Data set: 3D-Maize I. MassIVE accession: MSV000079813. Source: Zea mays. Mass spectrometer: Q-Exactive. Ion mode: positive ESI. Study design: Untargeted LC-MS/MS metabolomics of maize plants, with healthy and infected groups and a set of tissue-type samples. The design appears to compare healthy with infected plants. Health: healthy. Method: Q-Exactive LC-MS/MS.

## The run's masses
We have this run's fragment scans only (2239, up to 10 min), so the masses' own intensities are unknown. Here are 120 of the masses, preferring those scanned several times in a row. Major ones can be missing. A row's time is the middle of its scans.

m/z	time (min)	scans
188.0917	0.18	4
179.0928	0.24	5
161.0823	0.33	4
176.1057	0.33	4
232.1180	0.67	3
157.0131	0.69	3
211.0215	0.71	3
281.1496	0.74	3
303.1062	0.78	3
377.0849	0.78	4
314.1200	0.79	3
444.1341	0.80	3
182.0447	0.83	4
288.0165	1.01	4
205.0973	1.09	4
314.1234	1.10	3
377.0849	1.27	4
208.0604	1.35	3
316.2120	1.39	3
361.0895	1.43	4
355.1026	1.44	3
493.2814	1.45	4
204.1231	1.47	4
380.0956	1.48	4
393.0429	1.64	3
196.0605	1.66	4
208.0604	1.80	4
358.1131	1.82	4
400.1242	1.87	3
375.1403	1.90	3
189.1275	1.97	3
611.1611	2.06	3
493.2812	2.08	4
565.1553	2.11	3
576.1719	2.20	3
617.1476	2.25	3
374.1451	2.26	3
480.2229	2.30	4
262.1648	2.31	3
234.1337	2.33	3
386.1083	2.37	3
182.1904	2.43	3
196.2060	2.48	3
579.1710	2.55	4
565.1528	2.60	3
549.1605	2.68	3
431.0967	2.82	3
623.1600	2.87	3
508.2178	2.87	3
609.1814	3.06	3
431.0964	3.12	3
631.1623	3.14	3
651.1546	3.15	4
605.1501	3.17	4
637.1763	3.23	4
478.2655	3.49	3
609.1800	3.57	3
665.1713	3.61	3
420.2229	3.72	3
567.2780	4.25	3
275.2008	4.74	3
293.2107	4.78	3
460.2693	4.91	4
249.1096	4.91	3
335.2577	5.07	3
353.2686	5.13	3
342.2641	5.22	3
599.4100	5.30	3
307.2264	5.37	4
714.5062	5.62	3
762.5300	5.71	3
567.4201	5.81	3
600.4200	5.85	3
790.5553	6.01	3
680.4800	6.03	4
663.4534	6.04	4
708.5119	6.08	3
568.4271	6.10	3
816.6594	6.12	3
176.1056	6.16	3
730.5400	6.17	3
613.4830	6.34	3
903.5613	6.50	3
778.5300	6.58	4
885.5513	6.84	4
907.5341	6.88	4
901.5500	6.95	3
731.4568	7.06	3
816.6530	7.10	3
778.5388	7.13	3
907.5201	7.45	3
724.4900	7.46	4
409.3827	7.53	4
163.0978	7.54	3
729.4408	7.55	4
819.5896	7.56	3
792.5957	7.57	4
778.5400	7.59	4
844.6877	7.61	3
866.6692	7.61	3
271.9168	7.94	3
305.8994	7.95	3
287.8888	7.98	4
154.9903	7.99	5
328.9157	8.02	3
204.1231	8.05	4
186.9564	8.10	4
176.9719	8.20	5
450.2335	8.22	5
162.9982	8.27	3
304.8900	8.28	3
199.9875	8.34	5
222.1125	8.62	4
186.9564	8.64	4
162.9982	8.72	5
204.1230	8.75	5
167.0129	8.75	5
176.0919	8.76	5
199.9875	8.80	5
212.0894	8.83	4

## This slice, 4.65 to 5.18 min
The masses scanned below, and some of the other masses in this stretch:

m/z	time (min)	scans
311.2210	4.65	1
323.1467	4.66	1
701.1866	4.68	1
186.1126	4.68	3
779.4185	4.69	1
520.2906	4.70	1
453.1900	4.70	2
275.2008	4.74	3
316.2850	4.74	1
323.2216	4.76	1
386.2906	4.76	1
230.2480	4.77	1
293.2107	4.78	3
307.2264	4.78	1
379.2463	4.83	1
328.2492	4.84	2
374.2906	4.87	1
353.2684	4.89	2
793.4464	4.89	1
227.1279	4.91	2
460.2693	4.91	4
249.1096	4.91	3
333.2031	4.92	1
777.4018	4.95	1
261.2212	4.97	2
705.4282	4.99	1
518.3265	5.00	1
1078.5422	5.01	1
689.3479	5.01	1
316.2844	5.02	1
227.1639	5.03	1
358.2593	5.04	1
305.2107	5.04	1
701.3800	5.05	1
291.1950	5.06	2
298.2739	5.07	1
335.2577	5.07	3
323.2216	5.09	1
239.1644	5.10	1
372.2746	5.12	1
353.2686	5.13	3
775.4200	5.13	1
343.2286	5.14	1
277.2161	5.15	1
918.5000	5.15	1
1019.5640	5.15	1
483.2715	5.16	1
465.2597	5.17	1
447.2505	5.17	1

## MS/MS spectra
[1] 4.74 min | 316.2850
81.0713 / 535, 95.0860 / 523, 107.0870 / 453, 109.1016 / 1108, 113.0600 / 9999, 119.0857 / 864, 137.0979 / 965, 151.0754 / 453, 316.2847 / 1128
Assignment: The ion is C18H38NO3+.
Fragment ions:
  316.2847 C18H38NO3+ (precursor)
  119.0857 C9H11+
  113.0600 C6H9O2+
  109.1016 C8H13+
  95.0860 C7H11+

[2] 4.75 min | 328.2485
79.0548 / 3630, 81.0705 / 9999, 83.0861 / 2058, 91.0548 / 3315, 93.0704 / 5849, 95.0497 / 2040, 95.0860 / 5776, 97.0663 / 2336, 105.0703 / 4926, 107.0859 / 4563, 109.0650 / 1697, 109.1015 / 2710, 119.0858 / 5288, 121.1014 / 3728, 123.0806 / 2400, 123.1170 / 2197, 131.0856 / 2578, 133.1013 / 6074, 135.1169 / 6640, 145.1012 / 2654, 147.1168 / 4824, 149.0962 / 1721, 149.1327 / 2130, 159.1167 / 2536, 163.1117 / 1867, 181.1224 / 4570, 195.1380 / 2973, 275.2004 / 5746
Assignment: The ion is C18H34NO4+.
Fragment ions:
  275.2004 C18H27O2+ loss of 2 H2O + NH3
  195.1380 C12H19O2+
  181.1224 C11H17O2+
  163.1117 C11H15O+
  159.1167 C12H15+
  149.1327 C11H17+
  149.0962 C10H13O+
  147.1168 C11H15+
  145.1012 C11H13+
  135.1169 C10H15+
  133.1013 C10H13+
  131.0856 C10H11+
  123.1170 C9H15+
  123.0806 C8H11O+
  121.1014 C9H13+
  119.0858 C9H11+
  109.1015 C8H13+
  109.0650 C7H9O+
  107.0859 C8H11+
  105.0703 C8H9+
  95.0860 C7H11+
  95.0497 C6H7O+
  93.0704 C7H9+
  91.0548 C7H7+
  83.0861 C6H11+
  81.0705 C6H9+
  79.0548 C6H7+

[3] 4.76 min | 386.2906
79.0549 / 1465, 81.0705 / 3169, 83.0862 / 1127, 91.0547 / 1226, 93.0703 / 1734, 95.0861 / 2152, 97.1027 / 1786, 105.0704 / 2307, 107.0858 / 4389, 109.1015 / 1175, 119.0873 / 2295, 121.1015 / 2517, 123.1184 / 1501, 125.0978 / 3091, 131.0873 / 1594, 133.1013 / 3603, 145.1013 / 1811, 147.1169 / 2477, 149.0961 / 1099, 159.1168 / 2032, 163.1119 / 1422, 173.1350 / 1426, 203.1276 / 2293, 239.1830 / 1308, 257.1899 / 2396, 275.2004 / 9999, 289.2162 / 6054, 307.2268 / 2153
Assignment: Ion formula probably C21H40NO5+. This ion alone may not settle the call.
Fragment ions:
  307.2268 C19H31O3+
  289.2162 C19H29O2+
  275.2004 C18H27O2+
  257.1899 C18H25O+
  203.1276 C10H19O4+
  163.1119 C11H15O+
  159.1168 C12H15+
  149.0961 C10H13O+
  147.1169 C11H15+
  145.1013 C11H13+
  133.1013 C10H13+
  121.1015 C9H13+
  109.1015 C8H13+
  107.0858 C8H11+
  105.0704 C8H9+
  95.0861 C7H11+
  93.0703 C7H9+
  91.0547 C7H7+
  83.0862 C6H11+
  81.0705 C6H9+
  79.0549 C6H7+

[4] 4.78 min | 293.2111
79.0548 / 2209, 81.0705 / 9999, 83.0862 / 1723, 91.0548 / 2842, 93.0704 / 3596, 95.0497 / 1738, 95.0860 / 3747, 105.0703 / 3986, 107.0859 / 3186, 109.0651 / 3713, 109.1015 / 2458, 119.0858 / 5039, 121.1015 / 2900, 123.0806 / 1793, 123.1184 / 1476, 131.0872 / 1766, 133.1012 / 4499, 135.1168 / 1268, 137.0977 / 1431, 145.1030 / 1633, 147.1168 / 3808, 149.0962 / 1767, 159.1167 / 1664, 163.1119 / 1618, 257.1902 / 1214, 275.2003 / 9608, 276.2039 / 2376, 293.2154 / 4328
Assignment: C18H29O3+; most likely C18H28O3 as [M+H]+. No structure assigned.
Fragment ions:
  275.2003 C18H27O2+ loss of H2O
  257.1902 C18H25O+ loss of 2 H2O
  163.1119 C11H15O+
  159.1167 C12H15+
  149.0962 C10H13O+
  147.1168 C11H15+
  135.1168 C10H15+
  133.1012 C10H13+
  123.0806 C8H11O+
  121.1015 C9H13+
  119.0858 C9H11+
  109.1015 C8H13+
  109.0651 C7H9O+
  107.0859 C8H11+
  105.0703 C8H9+
  95.0860 C7H11+
  95.0497 C6H7O+
  93.0704 C7H9+
  91.0548 C7H7+
  83.0862 C6H11+
  81.0705 C6H9+
  79.0548 C6H7+

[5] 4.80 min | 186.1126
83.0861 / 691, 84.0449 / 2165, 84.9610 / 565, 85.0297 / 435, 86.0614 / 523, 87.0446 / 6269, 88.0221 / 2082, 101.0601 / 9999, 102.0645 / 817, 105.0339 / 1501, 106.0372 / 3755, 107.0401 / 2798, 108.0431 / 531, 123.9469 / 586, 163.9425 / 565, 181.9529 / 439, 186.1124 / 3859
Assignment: The ion is C9H16NO3+.
Fragment ions:
  186.1124 C9H16NO3+ (precursor)
  105.0339 C7H5O+
  101.0601 C5H9O2+ loss of C4H7NO
  87.0446 C4H7O2+ loss of C5H9NO
  84.0449 C4H6NO+
  83.0861 C6H11+

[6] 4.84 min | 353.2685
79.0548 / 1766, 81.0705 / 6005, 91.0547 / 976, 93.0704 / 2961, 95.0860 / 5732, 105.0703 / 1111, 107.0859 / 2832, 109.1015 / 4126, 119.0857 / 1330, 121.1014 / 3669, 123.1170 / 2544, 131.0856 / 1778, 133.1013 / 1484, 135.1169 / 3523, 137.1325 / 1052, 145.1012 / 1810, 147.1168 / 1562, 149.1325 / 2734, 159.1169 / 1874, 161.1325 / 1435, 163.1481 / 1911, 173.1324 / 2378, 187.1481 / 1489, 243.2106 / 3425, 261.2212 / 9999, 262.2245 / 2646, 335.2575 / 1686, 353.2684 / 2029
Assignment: The ion is C21H37O4+.
Fragment ions:
  353.2684 C21H37O4+ (precursor)
  335.2575 C21H35O3+ loss of H2O
  261.2212 C18H29O+ loss of C3H8O3
  243.2106 C18H27+
  187.1481 C14H19+
  173.1324 C13H17+
  163.1481 C12H19+
  161.1325 C12H17+
  159.1169 C12H15+
  149.1325 C11H17+
  147.1168 C11H15+
  145.1012 C11H13+
  137.1325 C10H17+
  135.1169 C10H15+
  133.1013 C10H13+
  131.0856 C10H11+
  123.1170 C9H15+
  121.1014 C9H13+
  119.0857 C9H11+
  109.1015 C8H13+
  107.0859 C8H11+
  105.0703 C8H9+
  95.0860 C7H11+
  93.0704 C7H9+
  91.0547 C7H7+
  81.0705 C6H9+
  79.0548 C6H7+

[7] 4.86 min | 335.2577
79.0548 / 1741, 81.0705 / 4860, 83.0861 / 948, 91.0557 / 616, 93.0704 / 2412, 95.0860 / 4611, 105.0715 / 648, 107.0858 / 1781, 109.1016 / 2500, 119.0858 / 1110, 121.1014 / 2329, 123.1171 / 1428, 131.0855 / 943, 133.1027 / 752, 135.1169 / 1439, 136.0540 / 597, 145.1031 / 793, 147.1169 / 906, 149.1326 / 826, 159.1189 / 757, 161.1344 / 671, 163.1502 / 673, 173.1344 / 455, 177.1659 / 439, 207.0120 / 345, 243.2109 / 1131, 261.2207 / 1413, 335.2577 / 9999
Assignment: The ion is C21H35O3+.
Fragment ions:
  335.2577 C21H35O3+ (precursor)
  261.2207 C18H29O+ loss of C3H6O2
  243.2109 C18H27+ loss of C3H8O3
  149.1326 C11H17+
  147.1169 C11H15+
  135.1169 C10H15+
  131.0855 C10H11+
  123.1171 C9H15+
  121.1014 C9H13+
  119.0858 C9H11+
  109.1016 C8H13+
  107.0858 C8H11+
  95.0860 C7H11+
  93.0704 C7H9+
  83.0861 C6H11+
  81.0705 C6H9+
  79.0548 C6H7+

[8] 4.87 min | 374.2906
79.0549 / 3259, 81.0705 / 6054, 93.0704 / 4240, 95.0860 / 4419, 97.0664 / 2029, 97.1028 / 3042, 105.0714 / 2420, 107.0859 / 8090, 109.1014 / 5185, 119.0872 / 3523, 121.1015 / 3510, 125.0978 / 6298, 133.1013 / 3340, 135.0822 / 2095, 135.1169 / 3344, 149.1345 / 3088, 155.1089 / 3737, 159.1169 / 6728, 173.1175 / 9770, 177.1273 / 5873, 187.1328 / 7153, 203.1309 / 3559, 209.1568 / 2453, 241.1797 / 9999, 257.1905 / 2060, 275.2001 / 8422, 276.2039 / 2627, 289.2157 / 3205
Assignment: The ion is C20H40NO5+.
Fragment ions:
  289.2157 C19H29O2+
  275.2001 C18H27O2+
  257.1905 C18H25O+
  241.1797 C14H25O3+
  203.1309 C13H17NO+•
  187.1328 C10H19O3+
  177.1273 C12H17O+
  173.1175 C9H17O3+
  159.1169 C12H15+
  135.1169 C10H15+
  133.1013 C10H13+
  121.1015 C9H13+
  109.1014 C8H13+
  107.0859 C8H11+
  95.0860 C7H11+
  93.0704 C7H9+
  81.0705 C6H9+
  79.0549 C6H7+

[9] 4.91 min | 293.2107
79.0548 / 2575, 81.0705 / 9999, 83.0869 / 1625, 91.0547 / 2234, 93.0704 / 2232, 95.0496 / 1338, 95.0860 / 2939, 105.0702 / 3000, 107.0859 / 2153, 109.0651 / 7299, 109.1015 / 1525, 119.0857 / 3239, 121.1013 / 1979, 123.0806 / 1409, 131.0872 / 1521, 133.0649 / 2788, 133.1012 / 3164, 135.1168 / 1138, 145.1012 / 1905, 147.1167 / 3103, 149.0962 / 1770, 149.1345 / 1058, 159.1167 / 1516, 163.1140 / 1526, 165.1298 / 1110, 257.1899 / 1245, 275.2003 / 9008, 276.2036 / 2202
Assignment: The ion is C18H29O3+.
Fragment ions:
  275.2003 C18H27O2+ loss of H2O
  257.1899 C18H25O+ loss of 2 H2O
  159.1167 C12H15+
  149.0962 C10H13O+
  147.1167 C11H15+
  145.1012 C11H13+
  135.1168 C10H15+
  133.1012 C10H13+
  133.0649 C9H9O+
  123.0806 C8H11O+
  121.1013 C9H13+
  119.0857 C9H11+
  109.1015 C8H13+
  109.0651 C7H9O+
  107.0859 C8H11+
  105.0702 C8H9+
  95.0860 C7H11+
  95.0496 C6H7O+
  93.0704 C7H9+
  91.0547 C7H7+
  81.0705 C6H9+
  79.0548 C6H7+

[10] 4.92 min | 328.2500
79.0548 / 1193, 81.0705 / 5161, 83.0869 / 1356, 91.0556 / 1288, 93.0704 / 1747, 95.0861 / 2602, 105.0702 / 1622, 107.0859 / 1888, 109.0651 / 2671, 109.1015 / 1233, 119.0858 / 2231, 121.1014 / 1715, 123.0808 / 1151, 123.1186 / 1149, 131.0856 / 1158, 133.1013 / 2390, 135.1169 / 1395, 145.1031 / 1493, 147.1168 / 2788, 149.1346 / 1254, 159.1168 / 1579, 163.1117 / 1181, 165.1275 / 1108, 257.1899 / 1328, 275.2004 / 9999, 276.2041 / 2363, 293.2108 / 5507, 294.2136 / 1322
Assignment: C18H34NO4+; most likely C18H30O4 as [M+NH4]+. No structure assigned.
Fragment ions:
  293.2108 C18H29O3+ loss of H2O + NH3
  275.2004 C18H27O2+ loss of 2 H2O + NH3
  257.1899 C18H25O+
  165.1275 C11H17O+
  163.1117 C11H15O+
  159.1168 C12H15+
  147.1168 C11H15+
  135.1169 C10H15+
  133.1013 C10H13+
  131.0856 C10H11+
  123.0808 C8H11O+
  121.1014 C9H13+
  119.0858 C9H11+
  109.1015 C8H13+
  109.0651 C7H9O+
  107.0859 C8H11+
  105.0702 C8H9+
  95.0861 C7H11+
  93.0704 C7H9+
  81.0705 C6H9+
  79.0548 C6H7+

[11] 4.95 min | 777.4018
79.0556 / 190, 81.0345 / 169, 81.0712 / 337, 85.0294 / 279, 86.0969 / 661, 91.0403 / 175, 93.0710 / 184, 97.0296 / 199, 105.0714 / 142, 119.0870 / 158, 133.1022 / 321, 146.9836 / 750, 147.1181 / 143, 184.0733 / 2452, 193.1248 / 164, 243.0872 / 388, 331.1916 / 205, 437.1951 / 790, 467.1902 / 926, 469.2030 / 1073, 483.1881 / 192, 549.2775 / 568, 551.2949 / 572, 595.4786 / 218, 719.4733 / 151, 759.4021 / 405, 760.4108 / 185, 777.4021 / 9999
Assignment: Small ions: 133.1022 C10H13+, 86.0969 C5H12N+. Formula: undetermined. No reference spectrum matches.

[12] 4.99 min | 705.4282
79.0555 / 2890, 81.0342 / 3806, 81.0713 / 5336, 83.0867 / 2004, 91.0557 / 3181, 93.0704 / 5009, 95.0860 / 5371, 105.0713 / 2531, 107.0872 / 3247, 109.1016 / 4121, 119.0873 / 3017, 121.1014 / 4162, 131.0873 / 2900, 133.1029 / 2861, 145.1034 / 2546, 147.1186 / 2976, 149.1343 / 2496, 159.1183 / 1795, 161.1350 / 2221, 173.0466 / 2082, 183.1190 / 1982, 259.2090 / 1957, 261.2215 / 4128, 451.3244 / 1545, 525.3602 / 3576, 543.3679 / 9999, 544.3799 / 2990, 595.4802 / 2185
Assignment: Small ions: 121.1014 C9H13+, 109.1016 C8H13+, 95.0860 C7H11+, 93.0704 C7H9+, 81.0342 C5H5O+. Formula: undetermined. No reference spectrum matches.

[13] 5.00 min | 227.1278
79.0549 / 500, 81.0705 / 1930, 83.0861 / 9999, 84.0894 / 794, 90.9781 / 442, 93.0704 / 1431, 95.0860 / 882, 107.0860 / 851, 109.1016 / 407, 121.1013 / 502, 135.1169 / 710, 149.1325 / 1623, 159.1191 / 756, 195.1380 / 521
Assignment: C12H19O4+; most likely C12H18O4 as [M+H]+. No structure assigned.
Fragment ions:
  149.1325 C11H17+ loss of CH2O4
  135.1169 C10H15+ loss of C2H4O4
  121.1013 C9H13+
  109.1016 C8H13+
  107.0860 C8H11+
  95.0860 C7H11+
  93.0704 C7H9+
  83.0861 C6H11+
  81.0705 C6H9+
  79.0549 C6H7+

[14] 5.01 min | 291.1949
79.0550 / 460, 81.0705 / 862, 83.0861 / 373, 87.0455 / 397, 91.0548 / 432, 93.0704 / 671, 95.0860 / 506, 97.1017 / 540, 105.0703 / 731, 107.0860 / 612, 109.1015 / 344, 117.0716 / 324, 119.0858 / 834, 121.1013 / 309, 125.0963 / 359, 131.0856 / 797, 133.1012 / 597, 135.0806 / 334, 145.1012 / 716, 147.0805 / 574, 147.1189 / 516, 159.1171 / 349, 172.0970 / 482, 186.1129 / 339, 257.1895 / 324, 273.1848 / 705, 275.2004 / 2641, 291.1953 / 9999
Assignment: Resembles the [M+H]+ spectrum of 8-[3-oxo-2-[(E)-pent-2-enyl]cyclopenten-1-yl]octanoic acid (CCC=CCC1=C(CCCCCCCC(=O)O)CCC1=O, m/z 293.2111); the precursor differs by -H2. (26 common, 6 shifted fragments) Ion C18H27O3+, neutral C18H26O3. The scaffold is a hypothesis.
Fragment ions:
  291.1953 C18H27O3+ (precursor)
  273.1848 C18H25O2+ loss of H2O
  159.1171 C12H15+
  147.0805 C10H11O+
  145.1012 C11H13+
  135.0806 C9H11O+
  133.1012 C10H13+
  131.0856 C10H11+
  121.1013 C9H13+
  119.0858 C9H11+
  109.1015 C8H13+
  107.0860 C8H11+
  105.0703 C8H9+
  95.0860 C7H11+
  93.0704 C7H9+
  91.0548 C7H7+
  81.0705 C6H9+
  79.0550 C6H7+

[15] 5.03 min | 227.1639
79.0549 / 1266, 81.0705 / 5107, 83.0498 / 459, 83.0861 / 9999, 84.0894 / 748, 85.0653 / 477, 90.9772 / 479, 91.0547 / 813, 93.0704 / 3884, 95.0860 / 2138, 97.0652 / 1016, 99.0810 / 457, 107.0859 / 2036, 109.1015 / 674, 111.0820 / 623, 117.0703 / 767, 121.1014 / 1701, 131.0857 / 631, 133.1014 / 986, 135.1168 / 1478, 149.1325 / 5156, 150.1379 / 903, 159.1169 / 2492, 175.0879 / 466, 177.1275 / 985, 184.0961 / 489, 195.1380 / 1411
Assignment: The ion is C13H23O3+.
Fragment ions:
  195.1380 C12H19O2+ loss of CH4O
  177.1275 C12H17O+
  159.1169 C12H15+
  149.1325 C11H17+ loss of C2H6O3
  135.1168 C10H15+ loss of C3H8O3
  133.1014 C10H13+
  131.0857 C10H11+
  121.1014 C9H13+
  117.0703 C9H9+
  109.1015 C8H13+
  107.0859 C8H11+
  99.0810 C6H11O+
  97.0652 C6H9O+
  95.0860 C7H11+
  93.0704 C7H9+
  91.0547 C7H7+
  85.0653 C5H9O+
  83.0861 C6H11+
  83.0498 C5H7O+
  81.0705 C6H9+
  79.0549 C6H7+

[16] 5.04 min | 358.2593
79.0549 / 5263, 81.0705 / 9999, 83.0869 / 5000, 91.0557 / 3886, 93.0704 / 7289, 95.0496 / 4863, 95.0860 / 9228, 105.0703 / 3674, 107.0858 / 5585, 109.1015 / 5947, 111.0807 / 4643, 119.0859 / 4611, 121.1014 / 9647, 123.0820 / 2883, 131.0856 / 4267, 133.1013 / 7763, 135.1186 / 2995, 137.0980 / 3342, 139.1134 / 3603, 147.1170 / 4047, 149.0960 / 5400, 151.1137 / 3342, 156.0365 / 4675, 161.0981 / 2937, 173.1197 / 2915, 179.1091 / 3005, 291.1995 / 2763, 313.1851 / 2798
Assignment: The ion is C19H36NO5+.
Fragment ions:
  173.1197 C12H15N+•
  149.0960 C10H13O+
  147.1170 C11H15+
  133.1013 C10H13+
  131.0856 C10H11+
  121.1014 C9H13+
  119.0859 C9H11+
  111.0807 C7H11O+
  109.1015 C8H13+
  107.0858 C8H11+
  105.0703 C8H9+
  95.0860 C7H11+
  95.0496 C6H7O+
  93.0704 C7H9+
  81.0705 C6H9+
  79.0549 C6H7+

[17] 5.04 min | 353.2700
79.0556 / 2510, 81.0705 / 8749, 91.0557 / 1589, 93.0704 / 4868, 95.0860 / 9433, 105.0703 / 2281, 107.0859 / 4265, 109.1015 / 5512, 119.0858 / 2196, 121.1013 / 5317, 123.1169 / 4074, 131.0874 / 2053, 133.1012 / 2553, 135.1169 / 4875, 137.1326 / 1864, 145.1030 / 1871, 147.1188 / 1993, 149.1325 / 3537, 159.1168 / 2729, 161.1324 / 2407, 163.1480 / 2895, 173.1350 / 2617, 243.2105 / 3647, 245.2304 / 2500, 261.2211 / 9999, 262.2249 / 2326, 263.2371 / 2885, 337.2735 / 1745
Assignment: The ion is C21H37O4+. Likely class: Fatty Acyls.
Fragment ions:
  263.2371 C18H31O+ loss of C3H6O3
  261.2211 C18H29O+ loss of C3H8O3
  243.2105 C18H27+
  163.1480 C12H19+
  161.1324 C12H17+
  159.1168 C12H15+
  149.1325 C11H17+
  137.1326 C10H17+
  135.1169 C10H15+
  133.1012 C10H13+
  123.1169 C9H15+
  121.1013 C9H13+
  119.0858 C9H11+
  109.1015 C8H13+
  107.0859 C8H11+
  105.0703 C8H9+
  95.0860 C7H11+
  93.0704 C7H9+
  81.0705 C6H9+

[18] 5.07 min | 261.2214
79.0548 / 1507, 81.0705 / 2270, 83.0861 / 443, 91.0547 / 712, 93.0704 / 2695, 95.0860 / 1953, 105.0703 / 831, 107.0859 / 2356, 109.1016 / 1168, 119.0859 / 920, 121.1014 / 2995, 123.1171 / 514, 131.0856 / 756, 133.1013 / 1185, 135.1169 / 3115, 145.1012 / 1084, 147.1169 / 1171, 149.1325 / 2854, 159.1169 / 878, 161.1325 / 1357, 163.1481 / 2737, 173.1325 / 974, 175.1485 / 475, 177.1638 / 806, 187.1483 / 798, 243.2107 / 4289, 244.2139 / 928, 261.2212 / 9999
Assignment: The ion is C18H29O+. May be an in-source fragment.
Fragment ions:
  261.2212 C18H29O+ (precursor)
  243.2107 C18H27+ loss of H2O
  187.1483 C14H19+ loss of C4H10O
  177.1638 C13H21+ loss of C5H8O
  175.1485 C13H19+ loss of C5H10O
  173.1325 C13H17+ loss of C5H12O
  163.1481 C12H19+ loss of C6H10O
  161.1325 C12H17+
  159.1169 C12H15+
  149.1325 C11H17+
  147.1169 C11H15+
  145.1012 C11H13+
  135.1169 C10H15+
  133.1013 C10H13+
  131.0856 C10H11+
  123.1171 C9H15+
  121.1014 C9H13+
  119.0859 C9H11+
  109.1016 C8H13+
  107.0859 C8H11+
  105.0703 C8H9+
  95.0860 C7H11+
  93.0704 C7H9+
  91.0547 C7H7+
  83.0861 C6H11+
  81.0705 C6H9+
  79.0548 C6H7+

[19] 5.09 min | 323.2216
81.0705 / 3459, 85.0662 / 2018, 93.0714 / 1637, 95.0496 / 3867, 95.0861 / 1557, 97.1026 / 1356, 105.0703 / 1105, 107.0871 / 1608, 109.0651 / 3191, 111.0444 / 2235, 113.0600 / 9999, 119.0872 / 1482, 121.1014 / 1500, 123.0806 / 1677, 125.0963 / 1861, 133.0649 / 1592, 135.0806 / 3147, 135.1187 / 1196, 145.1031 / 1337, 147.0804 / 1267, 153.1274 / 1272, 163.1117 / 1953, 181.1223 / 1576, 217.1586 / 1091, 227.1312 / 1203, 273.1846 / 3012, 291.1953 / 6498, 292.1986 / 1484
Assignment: The ion is C19H31O4+.
Fragment ions:
  291.1953 C18H27O3+ loss of CH4O
  273.1846 C18H25O2+
  217.1586 C15H21O+
  181.1223 C11H17O2+
  163.1117 C11H15O+
  153.1274 C10H17O+
  147.0804 C10H11O+
  135.0806 C9H11O+
  133.0649 C9H9O+
  125.0963 C8H13O+
  123.0806 C8H11O+
  121.1014 C9H13+
  113.0600 C6H9O2+
  111.0444 C6H7O2+
  109.0651 C7H9O+
  105.0703 C8H9+
  95.0861 C7H11+
  95.0496 C6H7O+
  81.0705 C6H9+

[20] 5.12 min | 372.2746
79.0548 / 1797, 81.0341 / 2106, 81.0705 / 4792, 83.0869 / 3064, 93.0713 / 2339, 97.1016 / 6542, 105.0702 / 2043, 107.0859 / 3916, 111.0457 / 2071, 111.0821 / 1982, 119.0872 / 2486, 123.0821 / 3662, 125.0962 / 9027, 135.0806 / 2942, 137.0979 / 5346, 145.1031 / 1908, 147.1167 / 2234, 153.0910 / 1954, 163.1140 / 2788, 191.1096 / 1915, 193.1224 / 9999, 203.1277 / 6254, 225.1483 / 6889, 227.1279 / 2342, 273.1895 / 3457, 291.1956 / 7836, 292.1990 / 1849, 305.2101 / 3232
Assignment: C20H38NO5+; most likely C20H34O5 as [M+NH4]+. No structure assigned.
Fragment ions:
  291.1956 C18H27O3+
  227.1279 C12H19O4+
  225.1483 C13H21O3+
  203.1277 C10H19O4+
  193.1224 C12H17O2+
  153.0910 C9H13O2+
  147.1167 C11H15+
  135.0806 C9H11O+
  125.0962 C8H13O+
  107.0859 C8H11+
  105.0702 C8H9+
  97.1016 C7H13+
  81.0705 C6H9+
  81.0341 C5H5O+
  79.0548 C6H7+

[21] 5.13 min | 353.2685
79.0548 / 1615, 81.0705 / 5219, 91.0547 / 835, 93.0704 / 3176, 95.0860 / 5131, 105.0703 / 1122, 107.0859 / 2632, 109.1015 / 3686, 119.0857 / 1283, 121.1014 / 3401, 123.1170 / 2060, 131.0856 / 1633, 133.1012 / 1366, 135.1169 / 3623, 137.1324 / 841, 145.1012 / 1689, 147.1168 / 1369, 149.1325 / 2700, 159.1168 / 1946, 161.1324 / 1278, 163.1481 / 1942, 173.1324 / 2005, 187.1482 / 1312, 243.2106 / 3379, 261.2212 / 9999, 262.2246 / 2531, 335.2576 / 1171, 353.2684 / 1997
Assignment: The ion is C21H37O4+. Likely class: Fatty Acyls.
Fragment ions:
  353.2684 C21H37O4+ (precursor)
  335.2576 C21H35O3+ loss of H2O
  261.2212 C18H29O+ loss of C3H8O3
  243.2106 C18H27+
  187.1482 C14H19+
  173.1324 C13H17+
  163.1481 C12H19+
  161.1324 C12H17+
  159.1168 C12H15+
  149.1325 C11H17+
  147.1168 C11H15+
  145.1012 C11H13+
  137.1324 C10H17+
  135.1169 C10H15+
  133.1012 C10H13+
  131.0856 C10H11+
  123.1170 C9H15+
  121.1014 C9H13+
  119.0857 C9H11+
  109.1015 C8H13+
  107.0859 C8H11+
  105.0703 C8H9+
  95.0860 C7H11+
  93.0704 C7H9+
  91.0547 C7H7+
  81.0705 C6H9+
  79.0548 C6H7+

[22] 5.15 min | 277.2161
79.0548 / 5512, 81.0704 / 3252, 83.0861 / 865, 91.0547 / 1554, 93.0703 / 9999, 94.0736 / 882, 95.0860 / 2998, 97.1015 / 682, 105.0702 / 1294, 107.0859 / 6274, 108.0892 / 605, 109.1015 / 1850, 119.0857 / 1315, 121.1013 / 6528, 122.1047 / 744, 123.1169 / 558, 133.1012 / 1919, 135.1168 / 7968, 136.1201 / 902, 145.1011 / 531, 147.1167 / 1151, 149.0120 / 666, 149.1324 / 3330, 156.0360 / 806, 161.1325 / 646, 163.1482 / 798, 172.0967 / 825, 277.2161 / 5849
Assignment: The ion is C18H29O2+.
Fragment ions:
  277.2161 C18H29O2+ (precursor)
  163.1482 C12H19+
  161.1325 C12H17+
  149.1324 C11H17+
  147.1167 C11H15+
  145.1011 C11H13+
  135.1168 C10H15+
  133.1012 C10H13+
  123.1169 C9H15+
  121.1013 C9H13+
  119.0857 C9H11+
  109.1015 C8H13+
  107.0859 C8H11+
  105.0702 C8H9+
  97.1015 C7H13+
  95.0860 C7H11+
  93.0703 C7H9+
  91.0547 C7H7+
  83.0861 C6H11+
  81.0704 C6H9+
  79.0548 C6H7+

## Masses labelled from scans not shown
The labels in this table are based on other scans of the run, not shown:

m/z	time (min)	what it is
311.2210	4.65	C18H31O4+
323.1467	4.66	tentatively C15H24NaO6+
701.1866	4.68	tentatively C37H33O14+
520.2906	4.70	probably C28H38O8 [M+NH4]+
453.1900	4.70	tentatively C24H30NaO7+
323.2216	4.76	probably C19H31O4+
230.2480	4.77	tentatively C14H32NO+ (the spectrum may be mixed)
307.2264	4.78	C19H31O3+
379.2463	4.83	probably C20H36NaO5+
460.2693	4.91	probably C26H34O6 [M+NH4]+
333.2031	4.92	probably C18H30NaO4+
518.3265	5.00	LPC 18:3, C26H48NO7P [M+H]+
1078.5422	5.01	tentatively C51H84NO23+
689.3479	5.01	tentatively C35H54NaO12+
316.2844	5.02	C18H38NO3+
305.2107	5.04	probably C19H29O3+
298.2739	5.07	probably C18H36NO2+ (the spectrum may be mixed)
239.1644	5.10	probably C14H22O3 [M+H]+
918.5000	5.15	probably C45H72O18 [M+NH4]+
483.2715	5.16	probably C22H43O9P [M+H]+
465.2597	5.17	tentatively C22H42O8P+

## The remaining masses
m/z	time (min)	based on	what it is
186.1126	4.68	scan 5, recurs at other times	C9H16NO3+ (perhaps background, or a peak's tail)
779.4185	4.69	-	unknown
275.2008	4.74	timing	probably [M+H-H2O]+ of the molecule that gives 293.2107 (C18H28O3)
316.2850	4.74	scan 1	C18H38NO3+
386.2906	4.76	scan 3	tentatively C21H40NO5+
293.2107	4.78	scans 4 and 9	probably C18H28O3 [M+H]+
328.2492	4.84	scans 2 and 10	probably C18H30O4 [M+NH4]+
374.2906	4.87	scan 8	C20H40NO5+
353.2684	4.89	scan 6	C21H37O4+
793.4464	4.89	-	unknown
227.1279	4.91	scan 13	probably C12H18O4 [M+H]+
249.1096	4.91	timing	probably [M+Na]+ of the molecule that gives 227.1279 (C12H18O4)
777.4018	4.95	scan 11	unknown
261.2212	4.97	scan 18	C18H29O+
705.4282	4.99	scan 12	unknown
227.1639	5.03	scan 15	C13H23O3+
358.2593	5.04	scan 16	C19H36NO5+
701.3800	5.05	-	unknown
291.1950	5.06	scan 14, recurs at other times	probably C18H26O3 [M+H]+ (perhaps background, or a peak's tail)
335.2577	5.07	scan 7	C21H35O3+
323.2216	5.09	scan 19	C19H31O4+
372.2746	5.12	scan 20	probably C20H34O5 [M+NH4]+
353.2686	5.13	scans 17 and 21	C21H37O4+
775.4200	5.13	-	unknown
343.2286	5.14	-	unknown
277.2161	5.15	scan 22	C18H29O2+
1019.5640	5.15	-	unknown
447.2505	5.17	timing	probably [M+H-2H2O]+ of the molecule that gives 483.2715 (C22H43O9P)

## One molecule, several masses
- At 4.78 min, 2 masses probably come from one molecule, C18H28O3: 293.2107 [M+H]+ and 275.2008 [M+H-H2O]+.
- At 4.91 min, 2 masses probably come from one molecule, C12H18O4: 227.1279 [M+H]+ and 249.1096 [M+Na]+.
- At 5.16 min, 2 masses probably come from one molecule, C22H43O9P: 483.2715 [M+H]+ and 447.2505 [M+H-2H2O]+.